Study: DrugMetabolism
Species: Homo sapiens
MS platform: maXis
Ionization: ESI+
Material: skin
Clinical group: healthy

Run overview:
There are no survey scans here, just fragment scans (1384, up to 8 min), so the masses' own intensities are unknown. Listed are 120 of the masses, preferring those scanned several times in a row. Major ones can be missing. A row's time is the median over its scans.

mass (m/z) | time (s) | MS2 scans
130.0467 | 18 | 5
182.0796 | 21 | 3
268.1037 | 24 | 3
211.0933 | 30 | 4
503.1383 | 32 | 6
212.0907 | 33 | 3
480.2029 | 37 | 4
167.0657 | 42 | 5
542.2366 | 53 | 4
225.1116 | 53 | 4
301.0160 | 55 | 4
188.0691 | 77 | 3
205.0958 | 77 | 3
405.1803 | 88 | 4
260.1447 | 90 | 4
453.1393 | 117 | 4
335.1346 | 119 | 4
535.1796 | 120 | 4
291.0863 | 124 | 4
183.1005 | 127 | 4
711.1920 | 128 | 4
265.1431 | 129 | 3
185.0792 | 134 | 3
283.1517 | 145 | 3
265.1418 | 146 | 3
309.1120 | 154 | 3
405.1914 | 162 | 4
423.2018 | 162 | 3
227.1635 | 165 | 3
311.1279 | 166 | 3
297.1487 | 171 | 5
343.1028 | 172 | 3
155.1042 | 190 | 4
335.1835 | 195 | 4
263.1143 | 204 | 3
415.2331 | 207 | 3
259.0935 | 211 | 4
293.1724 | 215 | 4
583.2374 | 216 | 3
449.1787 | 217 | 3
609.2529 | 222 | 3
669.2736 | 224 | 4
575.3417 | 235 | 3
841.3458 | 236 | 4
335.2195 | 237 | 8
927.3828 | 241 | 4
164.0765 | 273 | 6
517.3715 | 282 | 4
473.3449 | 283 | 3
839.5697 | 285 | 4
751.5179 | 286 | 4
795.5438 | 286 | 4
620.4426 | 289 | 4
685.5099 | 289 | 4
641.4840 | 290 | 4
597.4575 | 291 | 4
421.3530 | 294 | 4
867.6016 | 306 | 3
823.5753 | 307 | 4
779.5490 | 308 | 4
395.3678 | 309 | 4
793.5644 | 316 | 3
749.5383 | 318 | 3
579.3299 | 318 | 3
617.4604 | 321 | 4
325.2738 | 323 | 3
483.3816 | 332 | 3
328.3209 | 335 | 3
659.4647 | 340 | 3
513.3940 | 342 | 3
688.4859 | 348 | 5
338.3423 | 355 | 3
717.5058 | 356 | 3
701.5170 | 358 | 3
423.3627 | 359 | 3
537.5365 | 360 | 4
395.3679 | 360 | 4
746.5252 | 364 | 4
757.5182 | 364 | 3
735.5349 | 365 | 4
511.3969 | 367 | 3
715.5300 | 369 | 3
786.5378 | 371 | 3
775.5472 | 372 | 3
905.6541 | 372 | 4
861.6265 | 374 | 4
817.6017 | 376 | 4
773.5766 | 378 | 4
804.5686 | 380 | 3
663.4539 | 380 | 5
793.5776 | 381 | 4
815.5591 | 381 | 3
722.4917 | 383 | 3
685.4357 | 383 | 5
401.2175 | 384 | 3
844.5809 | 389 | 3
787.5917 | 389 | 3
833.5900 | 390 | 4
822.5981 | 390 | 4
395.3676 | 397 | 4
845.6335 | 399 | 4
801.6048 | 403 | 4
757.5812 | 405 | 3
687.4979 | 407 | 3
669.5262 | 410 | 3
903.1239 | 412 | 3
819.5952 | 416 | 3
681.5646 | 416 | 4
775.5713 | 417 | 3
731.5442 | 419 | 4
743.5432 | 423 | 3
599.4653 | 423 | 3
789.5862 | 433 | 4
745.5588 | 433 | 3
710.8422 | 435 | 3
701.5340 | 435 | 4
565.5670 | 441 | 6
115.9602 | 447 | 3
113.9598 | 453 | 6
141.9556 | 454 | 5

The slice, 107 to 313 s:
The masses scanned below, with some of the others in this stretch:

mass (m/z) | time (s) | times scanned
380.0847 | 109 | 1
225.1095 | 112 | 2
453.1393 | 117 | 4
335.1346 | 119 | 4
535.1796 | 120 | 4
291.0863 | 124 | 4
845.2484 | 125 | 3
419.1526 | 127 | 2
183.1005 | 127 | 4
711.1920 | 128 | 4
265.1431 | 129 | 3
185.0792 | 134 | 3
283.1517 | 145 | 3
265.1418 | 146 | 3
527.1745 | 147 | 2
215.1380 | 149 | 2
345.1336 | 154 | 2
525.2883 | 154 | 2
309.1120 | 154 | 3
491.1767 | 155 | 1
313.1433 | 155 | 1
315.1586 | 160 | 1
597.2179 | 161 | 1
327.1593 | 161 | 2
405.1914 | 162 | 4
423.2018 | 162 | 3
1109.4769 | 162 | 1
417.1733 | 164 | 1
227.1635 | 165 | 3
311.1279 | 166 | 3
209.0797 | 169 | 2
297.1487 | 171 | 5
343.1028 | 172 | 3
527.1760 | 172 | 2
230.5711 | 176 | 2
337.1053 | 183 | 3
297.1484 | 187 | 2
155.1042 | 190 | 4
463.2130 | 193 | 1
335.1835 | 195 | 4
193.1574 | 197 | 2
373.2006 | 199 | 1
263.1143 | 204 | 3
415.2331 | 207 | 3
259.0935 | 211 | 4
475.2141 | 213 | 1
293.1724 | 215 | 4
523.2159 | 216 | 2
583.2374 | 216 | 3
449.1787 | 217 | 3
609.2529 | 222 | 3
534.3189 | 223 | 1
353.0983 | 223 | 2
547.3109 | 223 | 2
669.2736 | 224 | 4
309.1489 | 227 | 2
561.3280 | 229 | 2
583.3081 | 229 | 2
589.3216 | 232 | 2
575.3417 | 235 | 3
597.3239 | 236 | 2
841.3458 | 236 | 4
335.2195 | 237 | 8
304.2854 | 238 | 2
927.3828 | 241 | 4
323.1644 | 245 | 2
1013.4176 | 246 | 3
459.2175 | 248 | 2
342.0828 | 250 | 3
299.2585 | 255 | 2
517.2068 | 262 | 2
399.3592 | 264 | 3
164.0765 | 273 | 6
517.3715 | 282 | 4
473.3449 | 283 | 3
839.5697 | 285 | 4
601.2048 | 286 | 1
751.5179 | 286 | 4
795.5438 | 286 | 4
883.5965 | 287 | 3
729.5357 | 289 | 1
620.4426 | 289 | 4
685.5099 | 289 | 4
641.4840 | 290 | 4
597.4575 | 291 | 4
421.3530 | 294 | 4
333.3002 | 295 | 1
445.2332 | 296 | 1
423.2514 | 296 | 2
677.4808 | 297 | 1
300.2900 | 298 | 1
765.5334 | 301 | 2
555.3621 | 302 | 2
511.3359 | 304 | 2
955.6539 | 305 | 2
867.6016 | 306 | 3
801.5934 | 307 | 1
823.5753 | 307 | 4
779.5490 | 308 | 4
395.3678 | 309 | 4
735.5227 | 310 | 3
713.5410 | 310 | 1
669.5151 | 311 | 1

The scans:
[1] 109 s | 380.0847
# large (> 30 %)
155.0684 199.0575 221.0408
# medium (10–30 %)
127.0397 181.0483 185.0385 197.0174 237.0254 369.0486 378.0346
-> Tentative formulas, best first: C17H16F2N3O3S+ 0.16. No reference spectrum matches.

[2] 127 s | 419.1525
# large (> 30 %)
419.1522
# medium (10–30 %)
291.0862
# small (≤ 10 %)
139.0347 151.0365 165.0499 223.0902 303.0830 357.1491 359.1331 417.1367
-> Precursor loses C2H4O2 to 359.1331. Tentative formulas, best first: C20H21F2N4O4+ 0.90. If right, neutral C20H20F2N4O4, [M+H]+. Assuming C20H21F2N4O4+: assigned ions: 359.1331 C18H17F2N4O2+, 357.1491 C19H19F2N4O+, 165.0499 C10H7F2+, 139.0347 C8H5F2+. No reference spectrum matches.

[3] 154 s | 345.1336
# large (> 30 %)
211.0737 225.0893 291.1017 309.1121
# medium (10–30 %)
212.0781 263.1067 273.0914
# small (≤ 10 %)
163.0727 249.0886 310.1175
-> Ion C19H21O6+, likely [M+H]+ of C19H20O6; structure open. (p = 0.96).
Possible structures for C19H20O6 [M+H]+ (probability): 13% carpinontriol B, O=C1CCc2ccc(O)c(c2)-c2cc(ccc2O)CC(O)C(O)C1O; 11% Carpinontriol A, O=C1CC(O)C(O)Cc2ccc(O)c(c2)-c2cc(ccc2O)CC1O; 4% O=C1CC(O)Cc2ccc(O)c(c2)-c2cc(ccc2O)CC(O)C1O; 72% other
Peak assignments: 309.1121 C19H17O4+ loss of 2 H2O; 291.1017 C19H15O3+ loss of 3 H2O; 273.0914 C19H13O2+; 263.1067 C18H15O2+; 249.0886 C17H13O2+; 225.0893 C15H13O2+; 211.0737 C14H11O2+

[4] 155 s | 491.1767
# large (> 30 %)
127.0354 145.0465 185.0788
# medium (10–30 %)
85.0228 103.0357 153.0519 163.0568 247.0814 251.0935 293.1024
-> Ion C21H31O13+, likely [M+H]+ of C21H30O13; structure open. (p = 0.95).
Possible structures for C21H30O13 [M+H]+ (probability): 15% COc1cc(OC2OC(COC(=O)CC(C)(O)CC(=O)O)C(O)C(O)C2O)cc(OC)c1OC (in silico); 85% other
Peak assignments: 293.1024 C15H17O6+; 247.0814 C10H15O7+; 185.0788 C9H13O4+

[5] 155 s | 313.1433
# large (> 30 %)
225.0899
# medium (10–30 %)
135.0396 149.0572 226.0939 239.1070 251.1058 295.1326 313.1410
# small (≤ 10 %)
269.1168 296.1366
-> Ion formula C19H21O4+; adduct and structure open. (p = 0.99).
Possible structures for C19H20O4 [M+H]+ (probability): 11% O=C1CCc2ccc(cc2)Oc2cc(ccc2O)CCC(O)C1; 89% other
Peak assignments: 313.1410 precursor; 295.1326 C19H19O3+ loss of H2O; 269.1168 C17H17O3+ loss of C2H4O; 251.1058 C17H15O2+ loss of C2H6O2; 239.1070 C16H15O2+ loss of C3H6O2; 225.0899 C15H13O2+ loss of C4H8O2

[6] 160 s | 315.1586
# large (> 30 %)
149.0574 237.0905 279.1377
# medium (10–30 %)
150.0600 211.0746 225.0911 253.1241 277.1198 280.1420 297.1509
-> Ion formula C19H23O4+; adduct and structure open. (p = 1.00).
Peak assignments: 279.1377 C19H19O2+ loss of 2 H2O; 237.0905 C16H13O2+; 225.0911 C15H13O2+ loss of C4H10O2; 211.0746 C14H11O2+; 149.0574 C9H9O2+

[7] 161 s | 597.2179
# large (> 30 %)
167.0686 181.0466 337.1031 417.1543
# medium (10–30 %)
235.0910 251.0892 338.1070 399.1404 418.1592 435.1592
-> Ion C28H37O14+, likely [M+H]+ of C28H36O14; structure open. (p = 0.91).
Peak assignments: 435.1592 C22H27O9+; 417.1543 C22H25O8+; 399.1404 C22H23O7+; 251.0892 C13H15O5+; 167.0686 C9H11O3+

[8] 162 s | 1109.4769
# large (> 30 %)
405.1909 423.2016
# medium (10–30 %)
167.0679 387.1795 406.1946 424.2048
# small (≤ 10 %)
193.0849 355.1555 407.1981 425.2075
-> Ion formula C54H77O24+; adduct and structure open. (p = 1.00). Class: Lignan glycosides.
Peak assignments: 423.2016 C22H31O8+; 387.1795 C22H27O6+; 193.0849 C11H13O3+; 167.0679 C9H11O3+

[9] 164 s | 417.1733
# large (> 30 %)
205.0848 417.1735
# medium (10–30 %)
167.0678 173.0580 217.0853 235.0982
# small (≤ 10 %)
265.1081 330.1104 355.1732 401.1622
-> Precursor ion composition C21H23F2N4O3+; no structure assigned.
Peak assignments: 417.1735 precursor; 205.0848 C12H13O3+; 173.0580 C11H9O2+

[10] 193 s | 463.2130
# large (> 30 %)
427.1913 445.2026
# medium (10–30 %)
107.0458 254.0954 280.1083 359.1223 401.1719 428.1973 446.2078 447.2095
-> Precursor loses H2O to 445.2026, 2 H2O to 427.1913. Tentative formulas, best first: C24H32KN4O3+ 0.69. If right, neutral C24H32N4O3, [M+K]+. Assuming C24H32KN4O3+: assigned product ions: 445.2026 C24H30KN4O2+, 427.1913 C24H28KN4O+, 401.1719 C22H26KN4O+, 359.1223 C19H20KN4O+, 107.0458 C2H7N2O3+. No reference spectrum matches.

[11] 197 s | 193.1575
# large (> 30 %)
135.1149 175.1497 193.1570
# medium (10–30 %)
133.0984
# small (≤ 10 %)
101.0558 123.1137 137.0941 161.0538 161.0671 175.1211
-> Ion formula C13H21O+; adduct and structure open. (p = 0.98).
Possible structures for C13H20O [M+H]+ (probability): 44% Ionone, CC(=O)C=CC1C(C)=CCCC1(C)C; 5% 1-(3-methyl-6-prop-1-en-2-ylcyclohex-2-en-1-yl)propan-2-one, C=C(C)C1CCC(C)=CC1CC(C)=O; 51% other
Peak assignments: 193.1570 precursor; 137.0941 C9H13O+ loss of C4H8; 135.1149 C10H15+ loss of C3H6O

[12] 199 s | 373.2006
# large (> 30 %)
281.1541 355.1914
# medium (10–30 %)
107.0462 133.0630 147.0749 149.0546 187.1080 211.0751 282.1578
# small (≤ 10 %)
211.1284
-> Ion formula C22H29O5+; adduct and structure open. (p = 0.95).
Peak assignments: 355.1914 C22H27O4+ loss of H2O; 281.1541 C19H21O2+ loss of C3H8O3; 211.0751 C14H11O2+; 133.0630 C9H9O+

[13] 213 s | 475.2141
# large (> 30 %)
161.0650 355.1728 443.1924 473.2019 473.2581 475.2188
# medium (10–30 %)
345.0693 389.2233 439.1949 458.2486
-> Precursor loses 2 H2O to 439.1949. No formula scored well. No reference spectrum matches.

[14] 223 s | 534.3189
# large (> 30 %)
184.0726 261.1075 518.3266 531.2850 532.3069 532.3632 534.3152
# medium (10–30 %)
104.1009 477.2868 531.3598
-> Tentative composition C26H49NO8P+. This spectrum alone may not be enough to confirm it.

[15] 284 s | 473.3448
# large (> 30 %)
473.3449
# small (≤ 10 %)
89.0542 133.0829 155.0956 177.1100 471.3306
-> Likely 2,2-dicyclohexyl-1,4,7,10,13,16,19-heptaoxacyclohenicosane, C1CCC(C2(C3CCCCC3)COCCOCCOCCOCCOCCOCCO2)CC1 (C26H48O7, [M+H]+).

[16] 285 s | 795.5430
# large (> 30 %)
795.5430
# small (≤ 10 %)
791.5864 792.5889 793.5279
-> Tentative composition C39H80NaO14+. Another ion of the same compound would help confirm this.

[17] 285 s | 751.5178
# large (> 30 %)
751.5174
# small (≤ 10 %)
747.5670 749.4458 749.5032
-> Ion formula C37H76NaO13+; adduct and structure open. Another ion of the same compound would help confirm this.

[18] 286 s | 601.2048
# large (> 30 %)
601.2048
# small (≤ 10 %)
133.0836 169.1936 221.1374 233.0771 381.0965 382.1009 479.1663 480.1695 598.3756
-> Tentative composition C25H38NaO15+. This spectrum alone may not be enough to confirm it. (p = 0.68).
Peak assignments: 601.2048 precursor; 479.1663 C18H32NaO13+; 381.0965 C12H22NaO12+; 233.0771 C11H14NaO4+; 221.1374 C10H21O5+; 169.1936 C12H25+; 133.0836 C6H13O3+

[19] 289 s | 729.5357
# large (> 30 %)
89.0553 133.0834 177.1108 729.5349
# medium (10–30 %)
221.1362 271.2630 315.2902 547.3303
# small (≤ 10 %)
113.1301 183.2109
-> Ion formula C37H77O13+; adduct and structure open.

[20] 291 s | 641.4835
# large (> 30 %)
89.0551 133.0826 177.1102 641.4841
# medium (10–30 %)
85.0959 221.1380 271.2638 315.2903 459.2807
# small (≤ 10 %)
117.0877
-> Tentative composition C33H69O11+. This scan alone may not settle the call.

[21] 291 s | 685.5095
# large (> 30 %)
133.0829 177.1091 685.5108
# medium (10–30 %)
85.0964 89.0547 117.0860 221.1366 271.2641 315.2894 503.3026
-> Tentative composition C35H73O12+. This scan alone may not settle the call. Some main peaks are unassigned, so the spectrum may be mixed.

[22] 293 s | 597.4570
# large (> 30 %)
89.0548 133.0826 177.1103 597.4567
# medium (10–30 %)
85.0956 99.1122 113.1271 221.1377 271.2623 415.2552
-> Ion C31H65O10+, likely [M+H]+ of C31H64O10; structure open.

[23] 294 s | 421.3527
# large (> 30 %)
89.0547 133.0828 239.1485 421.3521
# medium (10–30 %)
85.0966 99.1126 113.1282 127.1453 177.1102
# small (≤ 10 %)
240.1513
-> Ion formula C23H49O6+; adduct and structure open. This scan alone may not settle the call.

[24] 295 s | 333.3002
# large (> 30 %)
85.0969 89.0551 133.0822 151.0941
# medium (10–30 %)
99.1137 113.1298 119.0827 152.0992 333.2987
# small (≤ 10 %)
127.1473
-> Tentative composition C19H41O4+. This scan alone may not settle the call. Some main peaks are unassigned, so the spectrum may be mixed.

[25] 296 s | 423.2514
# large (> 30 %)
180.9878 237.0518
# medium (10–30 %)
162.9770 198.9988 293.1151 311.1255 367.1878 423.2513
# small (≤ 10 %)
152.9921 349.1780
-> Likely dibutyl 2-dibutoxyphosphorylbutanedioate, CCCCOC(=O)CC(C(=O)OCCCC)P(=O)(OCCCC)OCCCC (C20H39O7P, [M+H]+). (p = 0.76).
Possible structures for C20H39O7P [M+H]+ (probability): 76% dibutyl 2-dibutoxyphosphorylbutanedioate, CCCCOC(=O)CC(C(=O)OCCCC)P(=O)(OCCCC)OCCCC; 24% other
Peak assignments: 423.2513 precursor; 367.1878 C16H32O7P+ loss of C4H8; 349.1780 C16H30O6P+ loss of C4H10O; 311.1255 C12H24O7P+; 293.1151 C12H22O6P+; 237.0518 C8H14O6P+; 198.9988 C4H8O7P+; 180.9878 C4H6O6P+; 162.9770 C4H4O5P+

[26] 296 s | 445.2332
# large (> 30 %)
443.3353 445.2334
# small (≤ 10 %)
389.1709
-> Comes out with scan 25, and the two masses fit one molecule, C20H39O7P, as [M+H]+ there and [M+Na]+ here. The ion is then C20H39NaO7P+.

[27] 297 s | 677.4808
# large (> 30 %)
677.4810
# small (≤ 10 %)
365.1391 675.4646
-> Ion C34H70NaO11+, likely [M+Na]+ of C34H70O11; structure open. (p = 0.90) Class: Organooxygen compounds. Another ion of the same compound would help confirm this.

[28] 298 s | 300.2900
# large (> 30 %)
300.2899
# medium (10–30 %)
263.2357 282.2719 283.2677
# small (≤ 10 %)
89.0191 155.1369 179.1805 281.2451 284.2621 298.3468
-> Tentative composition C18H38NO2+.

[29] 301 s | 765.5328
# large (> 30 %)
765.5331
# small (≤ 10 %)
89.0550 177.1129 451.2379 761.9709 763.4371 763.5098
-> Tentative composition C42H79NaO8P+. Another ion of the same compound would help confirm this.

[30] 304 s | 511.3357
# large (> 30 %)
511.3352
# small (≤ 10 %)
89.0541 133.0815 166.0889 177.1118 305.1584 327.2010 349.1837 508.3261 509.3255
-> Ion formula C30H48NaO5+; adduct and structure open. Another ion of the same compound would help confirm this.

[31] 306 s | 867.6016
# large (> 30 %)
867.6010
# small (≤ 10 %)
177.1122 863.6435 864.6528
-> Tentative composition C43H88NaO15+. Another ion of the same compound would help confirm this.

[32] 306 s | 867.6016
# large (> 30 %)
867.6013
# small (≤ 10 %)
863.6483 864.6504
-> Tentative composition C43H88NaO15+. Another ion of the same compound would help confirm this.

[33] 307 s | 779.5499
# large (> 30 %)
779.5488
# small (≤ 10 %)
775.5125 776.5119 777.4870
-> Tentative composition C46H76NaO8+. This scan alone may not settle the call.

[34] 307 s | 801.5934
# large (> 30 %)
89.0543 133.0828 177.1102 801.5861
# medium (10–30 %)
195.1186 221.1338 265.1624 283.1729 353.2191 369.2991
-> Tentative composition C41H85O14+.

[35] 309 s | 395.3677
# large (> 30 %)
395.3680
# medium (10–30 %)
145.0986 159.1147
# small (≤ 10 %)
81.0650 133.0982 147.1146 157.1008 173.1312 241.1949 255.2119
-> Tentative composition C29H47+.

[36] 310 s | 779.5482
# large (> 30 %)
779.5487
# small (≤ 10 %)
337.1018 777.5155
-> Tentative composition C46H76NaO8+. This scan alone may not settle the call. (p = 0.77)

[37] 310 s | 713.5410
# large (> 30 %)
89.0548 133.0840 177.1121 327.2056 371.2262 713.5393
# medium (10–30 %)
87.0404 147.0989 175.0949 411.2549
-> Tentative composition C37H77O12+. (p = 0.56).
Peak assignments: 713.5393 precursor; 411.2549 C19H39O9+; 371.2262 C16H35O9+; 177.1121 C8H17O4+; 175.0949 C8H15O4+; 133.0840 C6H13O3+

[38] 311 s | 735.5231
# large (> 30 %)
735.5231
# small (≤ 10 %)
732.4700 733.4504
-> Tentative composition C37H76NaO12+. Another ion of the same compound would help confirm this.

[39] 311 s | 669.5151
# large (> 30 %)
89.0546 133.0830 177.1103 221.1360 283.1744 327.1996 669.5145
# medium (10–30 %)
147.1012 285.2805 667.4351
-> Tentative composition C35H73O11+.

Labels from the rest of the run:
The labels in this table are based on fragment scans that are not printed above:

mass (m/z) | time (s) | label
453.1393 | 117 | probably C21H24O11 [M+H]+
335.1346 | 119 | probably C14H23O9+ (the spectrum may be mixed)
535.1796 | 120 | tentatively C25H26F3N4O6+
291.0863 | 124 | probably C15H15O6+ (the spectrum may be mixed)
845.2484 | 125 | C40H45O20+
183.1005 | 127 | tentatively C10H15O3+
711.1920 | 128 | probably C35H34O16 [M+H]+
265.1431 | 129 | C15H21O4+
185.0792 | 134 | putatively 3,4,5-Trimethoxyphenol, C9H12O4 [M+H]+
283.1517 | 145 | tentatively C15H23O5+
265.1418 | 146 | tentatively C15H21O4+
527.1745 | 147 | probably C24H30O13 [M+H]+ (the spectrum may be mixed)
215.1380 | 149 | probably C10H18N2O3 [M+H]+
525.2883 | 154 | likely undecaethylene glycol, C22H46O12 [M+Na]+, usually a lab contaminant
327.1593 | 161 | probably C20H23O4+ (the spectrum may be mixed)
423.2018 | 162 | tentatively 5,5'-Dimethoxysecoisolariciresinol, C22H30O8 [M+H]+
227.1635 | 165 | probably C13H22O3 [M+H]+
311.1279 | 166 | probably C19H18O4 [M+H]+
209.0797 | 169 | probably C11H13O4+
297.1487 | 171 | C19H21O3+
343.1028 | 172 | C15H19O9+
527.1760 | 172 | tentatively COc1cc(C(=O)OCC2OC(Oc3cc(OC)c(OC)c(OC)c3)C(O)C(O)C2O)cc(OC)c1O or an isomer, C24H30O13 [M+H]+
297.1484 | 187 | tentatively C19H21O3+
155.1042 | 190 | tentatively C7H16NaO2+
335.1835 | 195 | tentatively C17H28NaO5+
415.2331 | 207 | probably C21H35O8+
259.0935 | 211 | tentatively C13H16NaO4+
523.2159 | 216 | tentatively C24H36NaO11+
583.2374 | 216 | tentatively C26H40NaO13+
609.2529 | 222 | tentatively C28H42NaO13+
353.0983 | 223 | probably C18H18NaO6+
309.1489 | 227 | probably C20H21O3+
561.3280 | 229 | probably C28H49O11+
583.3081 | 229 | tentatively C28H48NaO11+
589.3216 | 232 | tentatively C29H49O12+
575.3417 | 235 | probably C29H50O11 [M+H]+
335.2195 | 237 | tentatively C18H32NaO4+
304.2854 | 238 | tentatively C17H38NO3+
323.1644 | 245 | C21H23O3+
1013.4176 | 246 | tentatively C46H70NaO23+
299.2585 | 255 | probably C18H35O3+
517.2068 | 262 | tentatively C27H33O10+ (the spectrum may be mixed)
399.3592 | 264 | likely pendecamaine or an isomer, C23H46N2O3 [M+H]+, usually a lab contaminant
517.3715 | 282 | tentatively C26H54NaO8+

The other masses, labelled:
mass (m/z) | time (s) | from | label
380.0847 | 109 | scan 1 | unknown
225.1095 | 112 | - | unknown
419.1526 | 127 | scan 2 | unknown
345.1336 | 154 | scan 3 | probably C19H20O6 [M+H]+
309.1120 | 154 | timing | probably [M+H-2H2O]+ of the molecule that gives 345.1336 (C19H20O6)
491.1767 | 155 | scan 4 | probably C21H30O13 [M+H]+
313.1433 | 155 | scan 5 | C19H21O4+
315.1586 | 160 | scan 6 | C19H23O4+
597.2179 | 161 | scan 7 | probably C28H36O14 [M+H]+
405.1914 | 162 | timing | probably [M+H-H2O]+ of the molecule that gives 423.2018 (tentatively 5,5'-Dimethoxysecoisolariciresinol)
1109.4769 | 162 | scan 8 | C54H77O24+
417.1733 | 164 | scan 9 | C21H23F2N4O3+
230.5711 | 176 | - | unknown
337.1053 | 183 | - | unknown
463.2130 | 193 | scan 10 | unknown
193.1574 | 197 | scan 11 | C13H21O+
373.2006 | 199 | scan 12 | C22H29O5+
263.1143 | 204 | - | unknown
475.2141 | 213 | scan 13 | unknown
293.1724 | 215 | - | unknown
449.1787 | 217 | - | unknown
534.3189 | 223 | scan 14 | tentatively C26H49NO8P+
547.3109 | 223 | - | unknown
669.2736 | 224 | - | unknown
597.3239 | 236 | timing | probably [M+Na]+ of the molecule that gives 575.3417 (C29H50O11)
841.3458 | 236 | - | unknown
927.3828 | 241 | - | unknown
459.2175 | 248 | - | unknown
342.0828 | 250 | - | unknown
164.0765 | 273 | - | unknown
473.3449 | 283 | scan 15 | likely 2,2-dicyclohexyl-1,4,7,10,13,16,19-heptaoxacyclohenicosane, C26H48O7 [M+H]+, usually a lab contaminant
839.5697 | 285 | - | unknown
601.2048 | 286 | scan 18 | tentatively C25H38NaO15+
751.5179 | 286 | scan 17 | probably C37H76NaO13+
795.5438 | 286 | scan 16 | tentatively C39H80NaO14+
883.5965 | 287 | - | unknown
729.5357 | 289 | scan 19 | probably C37H77O13+
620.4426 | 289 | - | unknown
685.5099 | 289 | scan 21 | tentatively C35H73O12+ (the spectrum may be mixed)
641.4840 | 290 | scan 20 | tentatively C33H69O11+
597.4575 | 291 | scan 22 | probably C31H64O10 [M+H]+
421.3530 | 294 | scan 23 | probably C23H49O6+
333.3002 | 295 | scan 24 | tentatively C19H41O4+ (the spectrum may be mixed)
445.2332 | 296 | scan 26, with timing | probably [M+Na]+ of the molecule that gives 423.2514 (likely dibutyl 2-dibutoxyphosphorylbutanedioate), usually a lab contaminant
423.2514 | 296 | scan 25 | likely dibutyl 2-dibutoxyphosphorylbutanedioate, C20H39O7P [M+H]+, usually a lab contaminant
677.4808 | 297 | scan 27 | probably C34H70O11 [M+Na]+
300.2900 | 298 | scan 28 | tentatively C18H38NO2+
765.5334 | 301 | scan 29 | tentatively C42H79NaO8P+
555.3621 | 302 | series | likely a PEG-type polymer or detergent, one of a series 44.026 Da apart in neutral mass
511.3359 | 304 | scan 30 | probably C30H48NaO5+, in a PEG-type series, so probably a contaminant
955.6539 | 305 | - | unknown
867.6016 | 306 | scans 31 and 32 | tentatively C43H88NaO15+
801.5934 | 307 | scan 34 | tentatively C41H85O14+
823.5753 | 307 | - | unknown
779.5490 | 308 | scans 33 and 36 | tentatively C46H76NaO8+
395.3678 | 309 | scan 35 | tentatively C29H47+
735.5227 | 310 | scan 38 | tentatively C37H76NaO12+
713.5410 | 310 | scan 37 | tentatively C37H77O12+
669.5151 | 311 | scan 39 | tentatively C35H73O11+

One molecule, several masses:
- At 154 s, 2 masses probably come from one molecule, C19H20O6: 345.1336 [M+H]+ and 309.1120 [M+H-2H2O]+.
- At 162 s, 2 masses probably come from one molecule, tentatively 5,5'-Dimethoxysecoisolariciresinol (C22H30O8): 423.2018 [M+H]+ and 405.1914 [M+H-H2O]+.
- At 235 s, 2 masses probably come from one molecule, C29H50O11: 575.3417 [M+H]+ and 597.3239 [M+Na]+.
- At 296 s, 2 masses probably come from one molecule, likely dibutyl 2-dibutoxyphosphorylbutanedioate (C20H39O7P), usually a lab contaminant: 423.2514 [M+H]+ and 445.2332 [M+Na]+.